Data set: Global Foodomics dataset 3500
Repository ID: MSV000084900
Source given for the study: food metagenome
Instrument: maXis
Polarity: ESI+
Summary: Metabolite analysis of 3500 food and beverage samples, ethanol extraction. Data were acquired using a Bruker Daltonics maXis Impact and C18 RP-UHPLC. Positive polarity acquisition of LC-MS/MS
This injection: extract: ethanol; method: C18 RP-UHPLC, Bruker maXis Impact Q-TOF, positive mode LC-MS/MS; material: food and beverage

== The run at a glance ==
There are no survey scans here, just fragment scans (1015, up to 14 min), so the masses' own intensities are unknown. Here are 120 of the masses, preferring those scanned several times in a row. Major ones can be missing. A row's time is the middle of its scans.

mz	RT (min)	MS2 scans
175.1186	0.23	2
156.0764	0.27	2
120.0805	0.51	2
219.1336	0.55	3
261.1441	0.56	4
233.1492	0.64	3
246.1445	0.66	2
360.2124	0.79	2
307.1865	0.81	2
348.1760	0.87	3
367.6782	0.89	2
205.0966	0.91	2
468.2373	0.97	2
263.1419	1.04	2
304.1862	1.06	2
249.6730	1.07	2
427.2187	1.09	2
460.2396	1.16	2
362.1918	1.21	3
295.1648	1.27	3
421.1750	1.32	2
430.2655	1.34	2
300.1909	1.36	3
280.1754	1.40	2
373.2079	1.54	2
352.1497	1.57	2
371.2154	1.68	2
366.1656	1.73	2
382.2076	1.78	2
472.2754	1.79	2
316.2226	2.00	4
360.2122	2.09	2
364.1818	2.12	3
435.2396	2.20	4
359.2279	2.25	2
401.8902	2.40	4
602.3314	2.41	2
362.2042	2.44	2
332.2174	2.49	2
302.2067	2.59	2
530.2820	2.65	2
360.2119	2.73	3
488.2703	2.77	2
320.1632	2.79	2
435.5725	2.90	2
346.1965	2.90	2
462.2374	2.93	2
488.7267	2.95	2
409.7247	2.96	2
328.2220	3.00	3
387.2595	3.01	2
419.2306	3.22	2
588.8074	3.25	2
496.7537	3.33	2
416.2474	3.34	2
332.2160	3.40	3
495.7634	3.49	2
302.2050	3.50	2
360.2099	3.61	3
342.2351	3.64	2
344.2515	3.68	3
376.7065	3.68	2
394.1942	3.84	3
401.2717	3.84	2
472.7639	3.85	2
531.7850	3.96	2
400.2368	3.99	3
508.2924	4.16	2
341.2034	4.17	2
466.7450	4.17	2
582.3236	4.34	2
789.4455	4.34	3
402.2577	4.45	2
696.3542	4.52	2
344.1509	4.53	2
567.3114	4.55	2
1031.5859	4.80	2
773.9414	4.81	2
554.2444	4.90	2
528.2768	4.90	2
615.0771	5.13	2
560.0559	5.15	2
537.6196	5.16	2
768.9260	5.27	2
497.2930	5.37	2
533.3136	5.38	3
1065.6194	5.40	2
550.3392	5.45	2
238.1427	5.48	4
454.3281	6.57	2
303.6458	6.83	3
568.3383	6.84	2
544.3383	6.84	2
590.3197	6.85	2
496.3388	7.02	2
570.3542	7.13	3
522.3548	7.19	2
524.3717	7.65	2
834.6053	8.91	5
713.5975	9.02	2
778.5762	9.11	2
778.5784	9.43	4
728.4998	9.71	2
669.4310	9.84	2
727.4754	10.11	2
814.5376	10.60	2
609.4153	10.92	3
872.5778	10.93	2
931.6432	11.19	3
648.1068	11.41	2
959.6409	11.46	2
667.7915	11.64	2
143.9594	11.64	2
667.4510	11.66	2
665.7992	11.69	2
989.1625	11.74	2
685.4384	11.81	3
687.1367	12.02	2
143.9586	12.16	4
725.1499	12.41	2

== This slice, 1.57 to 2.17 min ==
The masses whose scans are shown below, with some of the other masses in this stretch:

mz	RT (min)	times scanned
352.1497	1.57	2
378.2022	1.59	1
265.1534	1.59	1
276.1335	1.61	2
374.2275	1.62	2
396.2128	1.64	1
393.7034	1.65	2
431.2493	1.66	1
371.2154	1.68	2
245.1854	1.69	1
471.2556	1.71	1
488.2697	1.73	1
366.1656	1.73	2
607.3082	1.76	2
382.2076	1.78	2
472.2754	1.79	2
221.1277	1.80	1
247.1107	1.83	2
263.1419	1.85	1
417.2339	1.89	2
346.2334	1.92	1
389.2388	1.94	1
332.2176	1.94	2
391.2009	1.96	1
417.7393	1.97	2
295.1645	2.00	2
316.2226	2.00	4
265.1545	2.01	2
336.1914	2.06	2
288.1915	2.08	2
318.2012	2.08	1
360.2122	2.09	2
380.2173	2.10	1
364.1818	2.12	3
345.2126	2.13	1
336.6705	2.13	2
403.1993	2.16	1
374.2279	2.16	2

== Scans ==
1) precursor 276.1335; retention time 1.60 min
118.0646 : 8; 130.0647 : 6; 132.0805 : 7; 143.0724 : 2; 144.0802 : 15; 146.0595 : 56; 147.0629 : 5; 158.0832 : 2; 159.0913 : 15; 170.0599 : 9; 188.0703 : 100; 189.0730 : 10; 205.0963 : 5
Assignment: Likely Alanyl-tryptophan, CC(N)C(=O)NC(Cc1c[nH]c2ccccc12)C(=O)O or a close isomer (C14H17N3O3, [M+H]+). Class: Carboxylic acids and derivatives.
Assigned peaks:
  205.0963: C11H13N2O2+ (C3H5NO lost)
  188.0703: C11H10NO2+ (C3H8N2O lost)
  170.0599: C11H8NO+
  159.0913: C10H11N2+
  146.0595: C9H8NO+
  144.0802: C10H10N+
  132.0805: C9H10N+
  130.0647: C9H8N+
  118.0646: C8H8N+

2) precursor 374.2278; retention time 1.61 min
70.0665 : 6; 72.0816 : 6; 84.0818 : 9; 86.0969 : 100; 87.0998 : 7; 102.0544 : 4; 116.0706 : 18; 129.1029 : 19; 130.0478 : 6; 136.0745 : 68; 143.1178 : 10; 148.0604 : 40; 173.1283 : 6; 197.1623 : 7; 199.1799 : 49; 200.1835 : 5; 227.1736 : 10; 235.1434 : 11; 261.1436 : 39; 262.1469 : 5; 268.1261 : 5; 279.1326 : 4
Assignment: C17H32N3O6+; most likely C17H31N3O6 as [M+H]+. No structure assigned.
Possible structures for C17H31N3O6 [M+H]+ (probability):
  Leu-Leu-Glu, CC(C)CC(N)C(=O)NC(CC(C)C)C(=O)NC(CCC(=O)O)C(=O)O 9%
  Ile-Ile-Glu, CCC(C)C(N)C(=O)NC(C(=O)NC(CCC(=O)O)C(=O)O)C(C)CC 5%
  something else 86%
Assigned peaks:
  279.1326: C14H19N2O4+
  261.1436: C11H21N2O5+
  227.1736: C12H23N2O2+
  199.1799: C11H23N2O+
  173.1283: C8H17N2O2+
  148.0604: C5H10NO4+
  143.1178: C7H15N2O+
  136.0745: C8H10NO+
  116.0706: C5H10NO2+
  102.0544: C4H8NO2+
  86.0969: C5H12N+
  72.0816: C4H10N+

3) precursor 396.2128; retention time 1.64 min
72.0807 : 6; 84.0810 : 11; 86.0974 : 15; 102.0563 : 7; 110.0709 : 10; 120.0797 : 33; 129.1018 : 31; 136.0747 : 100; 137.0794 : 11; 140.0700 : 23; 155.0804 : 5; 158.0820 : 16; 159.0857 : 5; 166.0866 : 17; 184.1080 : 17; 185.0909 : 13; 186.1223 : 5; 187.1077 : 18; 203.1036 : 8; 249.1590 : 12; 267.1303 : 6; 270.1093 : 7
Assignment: Best ion formula, uncertain: C19H30N3O6+.
Possible structures for C19H29N3O6 [M+H]+ (probability):
  Tyr-Leu-Thr, CC(C)CC(NC(=O)C(N)Cc1ccc(O)cc1)C(=O)NC(C(=O)O)C(C)O 23%
  Leu-Tyr-Thr, CC(C)CC(N)C(=O)NC(Cc1ccc(O)cc1)C(=O)NC(C(=O)O)C(C)O 6%
  Tyr-Thr-Leu, CC(C)CC(NC(=O)C(NC(=O)C(N)Cc1ccc(O)cc1)C(C)O)C(=O)O 6%
  Tyr-Ile-Thr, CCC(C)C(NC(=O)C(N)Cc1ccc(O)cc1)C(=O)NC(C(=O)O)C(C)O 4%
  Ile-Tyr-Thr, CCC(C)C(N)C(=O)NC(Cc1ccc(O)cc1)C(=O)NC(C(=O)O)C(C)O 3%
  something else 58%
Assigned peaks:
  249.1590: C14H21N2O2+
  187.1077: C8H15N2O3+
  186.1223: C8H16N3O2+
  185.0909: C8H13N2O3+
  184.1080: C8H14N3O2+
  166.0866: C9H12NO2+
  155.0804: C7H11N2O2+
  140.0700: C7H10NO2+
  136.0747: C8H10NO+
  110.0709: C5H8N3+
  84.0810: C5H10N+
  72.0807: C4H10N+

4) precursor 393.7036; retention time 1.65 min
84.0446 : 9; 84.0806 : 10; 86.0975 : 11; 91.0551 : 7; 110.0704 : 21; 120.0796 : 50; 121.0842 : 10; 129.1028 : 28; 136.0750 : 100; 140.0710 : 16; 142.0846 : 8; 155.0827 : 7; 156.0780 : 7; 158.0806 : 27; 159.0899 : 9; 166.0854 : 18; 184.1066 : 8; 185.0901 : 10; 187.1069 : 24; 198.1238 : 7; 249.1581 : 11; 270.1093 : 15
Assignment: By mass alone: 140.0710 C7H10NO2+, 110.0704 C5H8N3+, 84.0806 C5H10N+, 84.0446 C4H6NO+. Often a marker: 110.0704 (histidine immonium); isomers are possible. No confident formula. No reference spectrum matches.

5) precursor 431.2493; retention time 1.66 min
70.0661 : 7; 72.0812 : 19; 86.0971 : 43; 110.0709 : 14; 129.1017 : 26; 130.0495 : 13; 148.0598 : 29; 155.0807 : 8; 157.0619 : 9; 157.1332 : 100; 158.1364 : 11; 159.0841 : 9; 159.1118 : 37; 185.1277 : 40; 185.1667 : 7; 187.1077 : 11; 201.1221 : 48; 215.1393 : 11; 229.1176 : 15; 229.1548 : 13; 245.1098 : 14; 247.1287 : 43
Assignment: Best ion formula, uncertain: C19H35N4O7+.
Assigned peaks:
  247.1287: C10H19N2O5+
  245.1098: C5H17N4O7+
  229.1548: C11H21N2O3+
  229.1176: C10H17N2O4+
  215.1393: C10H19N2O3+
  201.1221: C9H17N2O3+
  187.1077: C8H15N2O3+
  185.1277: C9H17N2O2+
  159.1118: C7H15N2O2+
  157.1332: C8H17N2O+
  155.0807: C7H11N2O2+
  148.0598: C5H10NO4+
  130.0495: C5H8NO3+
  110.0709: C5H8N3+
  86.0971: C5H12N+
  72.0812: C4H10N+

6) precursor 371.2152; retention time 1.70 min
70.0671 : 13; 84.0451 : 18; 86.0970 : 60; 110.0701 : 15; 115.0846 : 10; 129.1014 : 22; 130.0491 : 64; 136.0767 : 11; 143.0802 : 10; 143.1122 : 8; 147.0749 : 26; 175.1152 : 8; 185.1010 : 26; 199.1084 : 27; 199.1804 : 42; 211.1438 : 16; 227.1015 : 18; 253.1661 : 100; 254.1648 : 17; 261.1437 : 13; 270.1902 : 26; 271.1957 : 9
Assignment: By mass alone: 147.0749 C5H11N2O3+, 130.0491 C5H8NO3+, 86.0970 C5H12N+, 84.0451 C4H6NO+. Often a marker: 86.0970 (leucine or isoleucine immonium), 84.0451 (glutamate or glutamine fragment); isomers are possible. No confident formula. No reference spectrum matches.

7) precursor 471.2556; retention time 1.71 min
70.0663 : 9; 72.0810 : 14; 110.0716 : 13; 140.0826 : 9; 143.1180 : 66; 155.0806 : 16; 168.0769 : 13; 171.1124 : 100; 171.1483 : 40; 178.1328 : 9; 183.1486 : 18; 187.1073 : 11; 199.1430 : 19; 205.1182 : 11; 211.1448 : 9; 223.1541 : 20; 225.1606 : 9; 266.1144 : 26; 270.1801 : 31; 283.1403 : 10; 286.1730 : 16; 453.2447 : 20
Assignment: Losses from the precursor: H2O to 453.2447. By mass alone: 143.1180 C7H15N2O+, 72.0810 C4H10N+. No confident formula. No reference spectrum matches.

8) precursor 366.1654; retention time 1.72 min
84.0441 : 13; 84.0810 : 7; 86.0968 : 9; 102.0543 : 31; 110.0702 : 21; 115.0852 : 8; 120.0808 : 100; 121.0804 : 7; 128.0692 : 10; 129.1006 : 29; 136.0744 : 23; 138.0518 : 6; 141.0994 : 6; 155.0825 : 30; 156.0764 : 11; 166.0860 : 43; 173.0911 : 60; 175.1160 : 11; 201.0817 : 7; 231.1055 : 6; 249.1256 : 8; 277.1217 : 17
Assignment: Tentatively Glu-Ala-Phe, CC(NC(=O)C(N)CCC(=O)O)C(=O)NC(Cc1ccccc1)C(=O)O or a related isomer (C17H23N3O6, [M+H]+).
Possible structures for C17H23N3O6 [M+H]+ (probability):
  Glu-Ala-Phe, CC(NC(=O)C(N)CCC(=O)O)C(=O)NC(Cc1ccccc1)C(=O)O 19%
  Ala-Glu-Phe, CC(N)C(=O)NC(CCC(=O)O)C(=O)NC(Cc1ccccc1)C(=O)O 9%
  something else 72%
Assigned peaks:
  277.1217: C17H15N3O+•
  173.0911: C7H13N2O3+
  166.0860: C9H12NO2+
  156.0764: C6H10N3O2+
  136.0744: C8H10NO+
  128.0692: C6H10NO2+
  115.0852: C5H11N2O+
  110.0702: C5H8N3+
  102.0543: C4H8NO2+
  86.0968: C5H12N+
  84.0810: C5H10N+
  84.0441: C4H6NO+

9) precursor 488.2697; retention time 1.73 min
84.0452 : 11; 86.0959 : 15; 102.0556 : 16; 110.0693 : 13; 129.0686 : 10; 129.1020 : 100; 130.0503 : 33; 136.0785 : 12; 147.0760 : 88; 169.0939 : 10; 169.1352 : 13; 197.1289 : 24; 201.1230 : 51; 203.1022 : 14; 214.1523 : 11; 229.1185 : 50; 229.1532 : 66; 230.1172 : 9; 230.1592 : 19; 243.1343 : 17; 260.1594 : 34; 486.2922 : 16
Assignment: By mass alone: 130.0503 C5H8NO3+, 102.0556 C4H8NO2+, 86.0959 C5H12N+, 84.0452 C4H6NO+. No confident formula. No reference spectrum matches.

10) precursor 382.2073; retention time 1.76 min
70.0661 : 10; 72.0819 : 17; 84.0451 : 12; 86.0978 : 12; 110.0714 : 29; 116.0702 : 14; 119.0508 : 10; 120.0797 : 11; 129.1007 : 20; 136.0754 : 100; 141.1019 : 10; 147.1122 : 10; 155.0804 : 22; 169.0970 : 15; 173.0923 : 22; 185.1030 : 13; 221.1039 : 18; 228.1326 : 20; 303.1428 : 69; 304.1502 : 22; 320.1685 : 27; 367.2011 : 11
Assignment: By mass alone: 147.1122 C6H15N2O2+, 116.0702 C5H10NO2+, 84.0451 C4H6NO+. No confident formula. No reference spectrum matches.

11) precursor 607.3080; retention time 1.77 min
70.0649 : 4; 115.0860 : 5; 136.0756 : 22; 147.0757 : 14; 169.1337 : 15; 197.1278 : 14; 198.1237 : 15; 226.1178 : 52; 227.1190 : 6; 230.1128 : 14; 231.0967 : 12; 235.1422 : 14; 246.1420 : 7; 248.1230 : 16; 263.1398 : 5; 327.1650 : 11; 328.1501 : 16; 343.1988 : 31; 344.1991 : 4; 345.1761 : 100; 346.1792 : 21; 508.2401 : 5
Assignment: C28H43N6O9+; most likely C28H42N6O9 as [M+H]+. No structure assigned.
Possible structures for C28H42N6O9 [M+H]+ (probability):
  CC(C)C(NC(=O)C(N)Cc1ccc(O)cc1)C(=O)N1CCCC1C(=O)NC(CCC(N)=O)C(=O)NC(C(=O)O)C(C)O (in silico) 16%
  CC(C)C(N)C(=O)NC(Cc1ccc(O)cc1)C(=O)N1CCCC1C(=O)NC(CCC(N)=O)C(=O)NC(C(=O)O)C(C)O (in silico) 3%
  something else 81%
Assigned peaks:
  508.2401: C23H34N5O8+ (C5H9NO lost)
  345.1761: C14H25N4O6+
  328.1501: C14H22N3O6+
  263.1398: C14H19N2O3+
  248.1230: C9H18N3O5+
  230.1128: C9H16N3O4+
  226.1178: C10H16N3O3+
  198.1237: C9H16N3O2+
  197.1278: C10H17N2O2+
  169.1337: C9H17N2O+
  147.0757: C5H11N2O3+
  136.0756: C8H10NO+
  115.0860: C5H11N2O+

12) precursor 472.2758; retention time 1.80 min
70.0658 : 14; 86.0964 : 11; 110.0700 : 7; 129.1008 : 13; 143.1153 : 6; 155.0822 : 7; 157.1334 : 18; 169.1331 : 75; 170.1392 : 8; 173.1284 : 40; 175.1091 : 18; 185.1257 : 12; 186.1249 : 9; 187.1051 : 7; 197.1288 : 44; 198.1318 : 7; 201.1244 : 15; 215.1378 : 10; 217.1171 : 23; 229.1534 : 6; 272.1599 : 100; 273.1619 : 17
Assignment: C21H38N5O7+; most likely C21H37N5O7 as [M+H]+. No structure assigned. Class: Polypeptides.
Possible structures for C21H37N5O7 [M+H]+ (probability):
  CC(C)CC(NC(=O)C(N)CO)C(=O)N1CCCC1C(=O)NC(C(=O)NCC(=O)O)C(C)C (in silico) 9%
  CCC(C)C(NC(=O)C(N)CO)C(=O)N1CCCC1C(=O)NC(C(=O)NCC(=O)O)C(C)C (in silico) 4%
  something else 87%
Assigned peaks:
  272.1599: C12H22N3O4+
  229.1534: C11H21N2O3+
  217.1171: C9H17N2O4+
  215.1378: C10H19N2O3+
  201.1244: C12H15N3+•
  197.1288: C10H17N2O2+
  175.1091: C10H13N3+•
  173.1284: C8H17N2O2+
  169.1331: C9H17N2O+
  157.1334: C8H17N2O+
  110.0700: C5H8N3+
  86.0964: C5H12N+
  70.0658: C4H8N+

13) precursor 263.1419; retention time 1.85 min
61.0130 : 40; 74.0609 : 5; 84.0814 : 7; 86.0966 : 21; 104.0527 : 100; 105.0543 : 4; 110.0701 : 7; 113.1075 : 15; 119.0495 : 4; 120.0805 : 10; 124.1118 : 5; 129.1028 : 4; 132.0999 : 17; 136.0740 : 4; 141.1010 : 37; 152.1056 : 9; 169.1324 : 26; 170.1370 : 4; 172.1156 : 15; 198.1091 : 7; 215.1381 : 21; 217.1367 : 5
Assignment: C11H23N2O3S+; most likely C11H22N2O3S as [M+H]+. No structure assigned. Class: Carboxylic acids and derivatives.
Possible structures for C11H22N2O3S [M+H]+ (probability):
  methionylisoleucine, CCC(C)C(NC(=O)C(N)CCSC)C(=O)O 29%
  something else 71%
Assigned peaks:
  217.1367: C10H21N2OS+ (CH2O2 lost)
  215.1381: C10H19N2O3+ (CH4S lost)
  172.1156: C9H18NS+ (C2H5NO3 lost)
  169.1324: C9H17N2O+ (C2H6O2S lost)
  152.1056: C9H14NO+
  141.1010: C7H13N2O+
  124.1118: C8H14N+
  113.1075: C6H13N2+
  104.0527: C4H10NS+
  86.0966: C5H12N+
  84.0814: C5H10N+
  74.0609: C3H8NO+

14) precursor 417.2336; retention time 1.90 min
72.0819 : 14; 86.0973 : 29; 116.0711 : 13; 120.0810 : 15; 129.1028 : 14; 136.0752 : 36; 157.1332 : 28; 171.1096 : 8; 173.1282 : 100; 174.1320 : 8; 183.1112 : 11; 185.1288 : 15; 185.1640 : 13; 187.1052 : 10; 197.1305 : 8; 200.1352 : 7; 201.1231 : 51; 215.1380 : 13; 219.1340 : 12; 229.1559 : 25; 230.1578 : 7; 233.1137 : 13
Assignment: Best ion formula, uncertain: C18H33N4O7+. The call may need more than this one scan.
Assigned peaks:
  233.1137: C9H17N2O5+
  229.1559: C14H19N3+•
  219.1340: C9H19N2O4+
  215.1380: C10H19N2O3+
  201.1231: C9H17N2O3+
  185.1640: C10H21N2O+
  185.1288: C9H17N2O2+
  183.1112: C9H15N2O2+
  173.1282: C8H17N2O2+
  157.1332: C8H17N2O+
  136.0752: C8H10NO+
  116.0711: C5H10NO2+

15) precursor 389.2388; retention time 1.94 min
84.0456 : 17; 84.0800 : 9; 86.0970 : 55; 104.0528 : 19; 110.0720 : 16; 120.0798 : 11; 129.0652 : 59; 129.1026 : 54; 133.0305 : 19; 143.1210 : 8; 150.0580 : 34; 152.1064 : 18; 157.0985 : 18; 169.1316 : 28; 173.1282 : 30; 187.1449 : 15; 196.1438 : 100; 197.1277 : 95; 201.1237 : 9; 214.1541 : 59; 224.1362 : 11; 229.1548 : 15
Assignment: C17H33N4O6+; most likely C17H32N4O6 as [M+H]+. No structure assigned.
Assigned peaks:
  229.1548: C11H21N2O3+
  214.1541: C10H20N3O2+
  201.1237: C9H17N2O3+
  197.1277: C10H17N2O2+
  196.1438: C10H18N3O+
  173.1282: C8H17N2O2+
  152.1064: C9H14NO+
  129.0652: C5H9N2O2+
  86.0970: C5H12N+
  84.0800: C5H10N+

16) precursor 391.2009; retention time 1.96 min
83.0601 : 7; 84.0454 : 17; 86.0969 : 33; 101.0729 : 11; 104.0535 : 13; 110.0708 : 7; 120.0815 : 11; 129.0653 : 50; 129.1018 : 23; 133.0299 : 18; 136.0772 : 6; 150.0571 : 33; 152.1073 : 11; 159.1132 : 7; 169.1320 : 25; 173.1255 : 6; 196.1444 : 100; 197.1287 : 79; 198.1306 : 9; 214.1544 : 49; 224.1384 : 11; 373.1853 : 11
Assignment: Tentatively Gln-Leu-Met, CSCCC(NC(=O)C(CC(C)C)NC(=O)C(N)CCC(N)=O)C(=O)O or a related isomer (C16H30N4O5S, [M+H]+). Class: Polypeptides.
Possible structures for C16H30N4O5S [M+H]+ (probability):
  Gln-Leu-Met, CSCCC(NC(=O)C(CC(C)C)NC(=O)C(N)CCC(N)=O)C(=O)O 17%
  Gln-Ile-Met, CCC(C)C(NC(=O)C(N)CCC(N)=O)C(=O)NC(CCSC)C(=O)O 14%
  something else 69%
Assigned peaks:
  224.1384: C11H18N3O2+
  214.1544: C10H20N3O2+
  197.1287: C10H17N2O2+
  196.1444: C10H18N3O+
  169.1320: C9H17N2O+
  159.1132: C7H15N2O2+
  152.1073: C9H14NO+
  150.0571: C5H12NO2S+
  129.0653: C5H9N2O2+
  110.0708: C5H8N3+
  104.0535: C4H10NS+
  86.0969: C5H12N+
  83.0601: C4H7N2+

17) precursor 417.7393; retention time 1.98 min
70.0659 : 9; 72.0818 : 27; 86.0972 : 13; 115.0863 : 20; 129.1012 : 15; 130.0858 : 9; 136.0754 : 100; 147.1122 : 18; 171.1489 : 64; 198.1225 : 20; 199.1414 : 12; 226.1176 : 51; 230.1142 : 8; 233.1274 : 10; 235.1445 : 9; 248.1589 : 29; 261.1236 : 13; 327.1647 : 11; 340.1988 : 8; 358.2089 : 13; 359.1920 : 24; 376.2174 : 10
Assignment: By mass alone: 147.1122 C6H15N2O2+, 115.0863 C5H11N2O+, 86.0972 C5H12N+, 70.0659 C4H8N+. No confident formula. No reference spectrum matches.

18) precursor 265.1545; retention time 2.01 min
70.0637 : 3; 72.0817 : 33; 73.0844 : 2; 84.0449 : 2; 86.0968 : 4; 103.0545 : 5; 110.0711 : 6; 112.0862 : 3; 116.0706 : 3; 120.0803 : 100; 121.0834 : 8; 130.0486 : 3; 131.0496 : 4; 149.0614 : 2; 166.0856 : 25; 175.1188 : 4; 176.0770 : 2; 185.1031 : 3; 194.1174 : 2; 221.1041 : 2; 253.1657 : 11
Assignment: C14H21N2O3+; most likely C14H20N2O3 as [M+H]+. No structure assigned. Class: Carboxylic acids and derivatives.
Possible structures for C14H20N2O3 [M+H]+ (probability):
  Valylphenylalanine, CC(C)C(N)C(=O)NC(Cc1ccccc1)C(=O)O 10%
  something else 90%
Assigned peaks:
  166.0856: C9H12NO2+ (C5H9NO lost)
  103.0545: C8H7+

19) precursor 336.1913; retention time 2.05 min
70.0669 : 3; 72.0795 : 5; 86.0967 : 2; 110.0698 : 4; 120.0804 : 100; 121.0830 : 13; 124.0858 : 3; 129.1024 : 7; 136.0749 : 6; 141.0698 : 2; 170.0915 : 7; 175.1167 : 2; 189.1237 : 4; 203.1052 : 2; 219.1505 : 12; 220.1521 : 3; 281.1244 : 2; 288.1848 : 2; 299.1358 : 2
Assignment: C17H26N3O4+; most likely C17H25N3O4 as [M+H]+. No structure assigned.
Possible structures for C17H25N3O4 [M+H]+ (probability):
  Phe-Leu-Gly, CC(C)CC(NC(=O)C(N)Cc1ccccc1)C(=O)NCC(=O)O 11%
  Phe-Ile-Gly, CCC(C)C(NC(=O)C(N)Cc1ccccc1)C(=O)NCC(=O)O 10%
  something else 79%
Assigned peaks:
  170.0915: C7H12N3O2+
  136.0749: C8H10NO+
  72.0795: C4H10N+

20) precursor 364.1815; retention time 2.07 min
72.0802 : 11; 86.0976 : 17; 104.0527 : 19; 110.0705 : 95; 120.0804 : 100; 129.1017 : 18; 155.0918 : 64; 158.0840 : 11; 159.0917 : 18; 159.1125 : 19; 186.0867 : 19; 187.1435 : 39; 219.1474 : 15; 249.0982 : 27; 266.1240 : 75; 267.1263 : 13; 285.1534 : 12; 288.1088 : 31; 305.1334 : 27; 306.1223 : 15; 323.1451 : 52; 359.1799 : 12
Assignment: By mass alone: 155.0918 C6H11N4O+, 110.0705 C5H8N3+, 72.0802 C4H10N+. Often a marker: 110.0705 (histidine immonium); isomers are possible. Ranked ion formulas (unconfirmed): C13H26N5O7+, score 0.09. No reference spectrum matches.

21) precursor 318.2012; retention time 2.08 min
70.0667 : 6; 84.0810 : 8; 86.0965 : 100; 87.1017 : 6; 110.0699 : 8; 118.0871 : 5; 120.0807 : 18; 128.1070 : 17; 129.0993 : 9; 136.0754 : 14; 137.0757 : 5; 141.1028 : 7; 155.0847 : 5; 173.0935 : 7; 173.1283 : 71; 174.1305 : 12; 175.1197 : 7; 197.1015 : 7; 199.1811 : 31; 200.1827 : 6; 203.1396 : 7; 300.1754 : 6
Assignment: C14H28N3O5+; most likely C14H27N3O5 as [M+H]+. No structure assigned. Class: Carboxylic acids and derivatives. A better scan would help confirm this.
Possible structures for C14H27N3O5 [M+H]+ (probability):
  Ser-Val-Leu, CC(C)CC(NC(=O)C(NC(=O)C(N)CO)C(C)C)C(=O)O 11%
  Ser-Val-Ile, CCC(C)C(NC(=O)C(NC(=O)C(N)CO)C(C)C)C(=O)O 6%
  something else 83%
Assigned peaks:
  203.1396: C9H19N2O3+
  199.1811: C11H23N2O+
  173.1283: C8H17N2O2+
  155.0847: C12H11+
  141.1028: C7H13N2O+
  136.0754: C8H10NO+
  128.1070: C7H14NO+
  110.0699: C5H8N3+
  86.0965: C5H12N+
  84.0810: C5H10N+

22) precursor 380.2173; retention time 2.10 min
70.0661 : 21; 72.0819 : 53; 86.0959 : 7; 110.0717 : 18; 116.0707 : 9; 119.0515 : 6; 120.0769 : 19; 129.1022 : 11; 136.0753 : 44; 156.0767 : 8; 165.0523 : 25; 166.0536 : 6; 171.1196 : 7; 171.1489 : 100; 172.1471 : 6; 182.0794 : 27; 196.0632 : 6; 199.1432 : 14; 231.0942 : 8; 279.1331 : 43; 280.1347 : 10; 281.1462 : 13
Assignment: Tentatively Val-Val-Tyr, CC(C)C(N)C(=O)NC(C(=O)NC(Cc1ccc(O)cc1)C(=O)O)C(C)C or a related isomer (C19H29N3O5, [M+H]+). Class: Polypeptides.
Assigned peaks:
  279.1331: C14H19N2O4+
  199.1432: C10H19N2O2+
  182.0794: C9H12NO3+
  171.1489: C9H19N2O+
  165.0523: C7H7N3O2+•
  156.0767: C6H10N3O2+
  136.0753: C8H10NO+
  116.0707: C5H10NO2+
  110.0717: C5H8N3+
  86.0959: C5H12N+

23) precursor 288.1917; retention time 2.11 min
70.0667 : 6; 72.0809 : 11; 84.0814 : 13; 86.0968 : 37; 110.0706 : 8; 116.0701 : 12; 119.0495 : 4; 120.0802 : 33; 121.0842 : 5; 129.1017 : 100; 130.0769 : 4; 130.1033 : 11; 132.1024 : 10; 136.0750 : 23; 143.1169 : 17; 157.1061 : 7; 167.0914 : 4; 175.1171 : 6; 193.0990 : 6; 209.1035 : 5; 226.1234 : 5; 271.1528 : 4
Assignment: C13H26N3O4+; most likely C13H25N3O4 as [M+H]+. No structure assigned.
Possible structures for C13H25N3O4 [M+H]+ (probability):
  Gly-Val-Ile, CCC(C)C(NC(=O)C(NC(=O)CN)C(C)C)C(=O)O 9%
  Gly-Val-Leu, CC(C)CC(NC(=O)C(NC(=O)CN)C(C)C)C(=O)O 7%
  something else 84%
Assigned peaks:
  143.1169: C7H15N2O+
  136.0750: C8H10NO+
  132.1024: C6H14NO2+
  116.0701: C5H10NO2+
  110.0706: C5H8N3+
  86.0968: C5H12N+
  84.0814: C5H10N+
  72.0809: C4H10N+

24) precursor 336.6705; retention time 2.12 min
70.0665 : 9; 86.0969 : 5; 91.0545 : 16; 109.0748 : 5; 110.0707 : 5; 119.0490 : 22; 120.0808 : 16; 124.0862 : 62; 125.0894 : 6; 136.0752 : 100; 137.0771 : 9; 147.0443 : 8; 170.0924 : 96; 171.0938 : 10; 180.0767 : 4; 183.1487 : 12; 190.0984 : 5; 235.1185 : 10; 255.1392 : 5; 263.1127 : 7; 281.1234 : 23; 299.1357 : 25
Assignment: By mass alone: 124.0862 C6H10N3+, 91.0545 C7H7+. Often a marker: 91.0545 (benzyl or tropylium); isomers are possible. No confident formula. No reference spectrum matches.

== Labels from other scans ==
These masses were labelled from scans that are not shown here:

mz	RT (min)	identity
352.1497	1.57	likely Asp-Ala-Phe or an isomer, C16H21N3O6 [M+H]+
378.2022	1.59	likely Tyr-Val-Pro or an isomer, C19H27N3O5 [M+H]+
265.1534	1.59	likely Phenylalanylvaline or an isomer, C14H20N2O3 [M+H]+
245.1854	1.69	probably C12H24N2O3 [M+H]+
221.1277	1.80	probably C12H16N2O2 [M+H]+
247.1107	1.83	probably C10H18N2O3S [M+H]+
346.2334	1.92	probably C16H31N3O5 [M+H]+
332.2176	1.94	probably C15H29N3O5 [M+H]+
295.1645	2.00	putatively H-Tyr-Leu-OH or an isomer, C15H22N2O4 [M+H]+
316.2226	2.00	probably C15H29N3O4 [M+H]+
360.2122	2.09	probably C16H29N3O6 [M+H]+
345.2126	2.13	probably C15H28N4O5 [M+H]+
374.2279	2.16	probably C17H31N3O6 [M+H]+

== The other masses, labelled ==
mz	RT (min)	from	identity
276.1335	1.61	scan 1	likely Alanyl-tryptophan or an isomer, C14H17N3O3 [M+H]+
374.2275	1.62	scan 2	probably C17H31N3O6 [M+H]+
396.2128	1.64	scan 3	tentatively C19H30N3O6+
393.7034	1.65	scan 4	unknown
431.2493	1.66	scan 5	tentatively C19H35N4O7+
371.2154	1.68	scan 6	unknown
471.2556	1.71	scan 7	unknown
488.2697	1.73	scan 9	unknown
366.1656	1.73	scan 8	tentatively Glu-Ala-Phe or an isomer, C17H23N3O6 [M+H]+
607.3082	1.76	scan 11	probably C28H42N6O9 [M+H]+
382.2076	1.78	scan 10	unknown
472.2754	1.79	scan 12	probably C21H37N5O7 [M+H]+
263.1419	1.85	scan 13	probably C11H22N2O3S [M+H]+
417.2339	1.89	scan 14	tentatively C18H33N4O7+
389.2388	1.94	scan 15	probably C17H32N4O6 [M+H]+
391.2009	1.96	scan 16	tentatively Gln-Leu-Met or an isomer, C16H30N4O5S [M+H]+
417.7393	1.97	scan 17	unknown
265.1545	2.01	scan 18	probably C14H20N2O3 [M+H]+
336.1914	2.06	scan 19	probably C17H25N3O4 [M+H]+
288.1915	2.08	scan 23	probably C13H25N3O4 [M+H]+
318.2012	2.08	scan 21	probably C14H27N3O5 [M+H]+
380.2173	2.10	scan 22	tentatively Val-Val-Tyr or an isomer, C19H29N3O5 [M+H]+
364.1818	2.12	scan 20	unknown
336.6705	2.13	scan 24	unknown
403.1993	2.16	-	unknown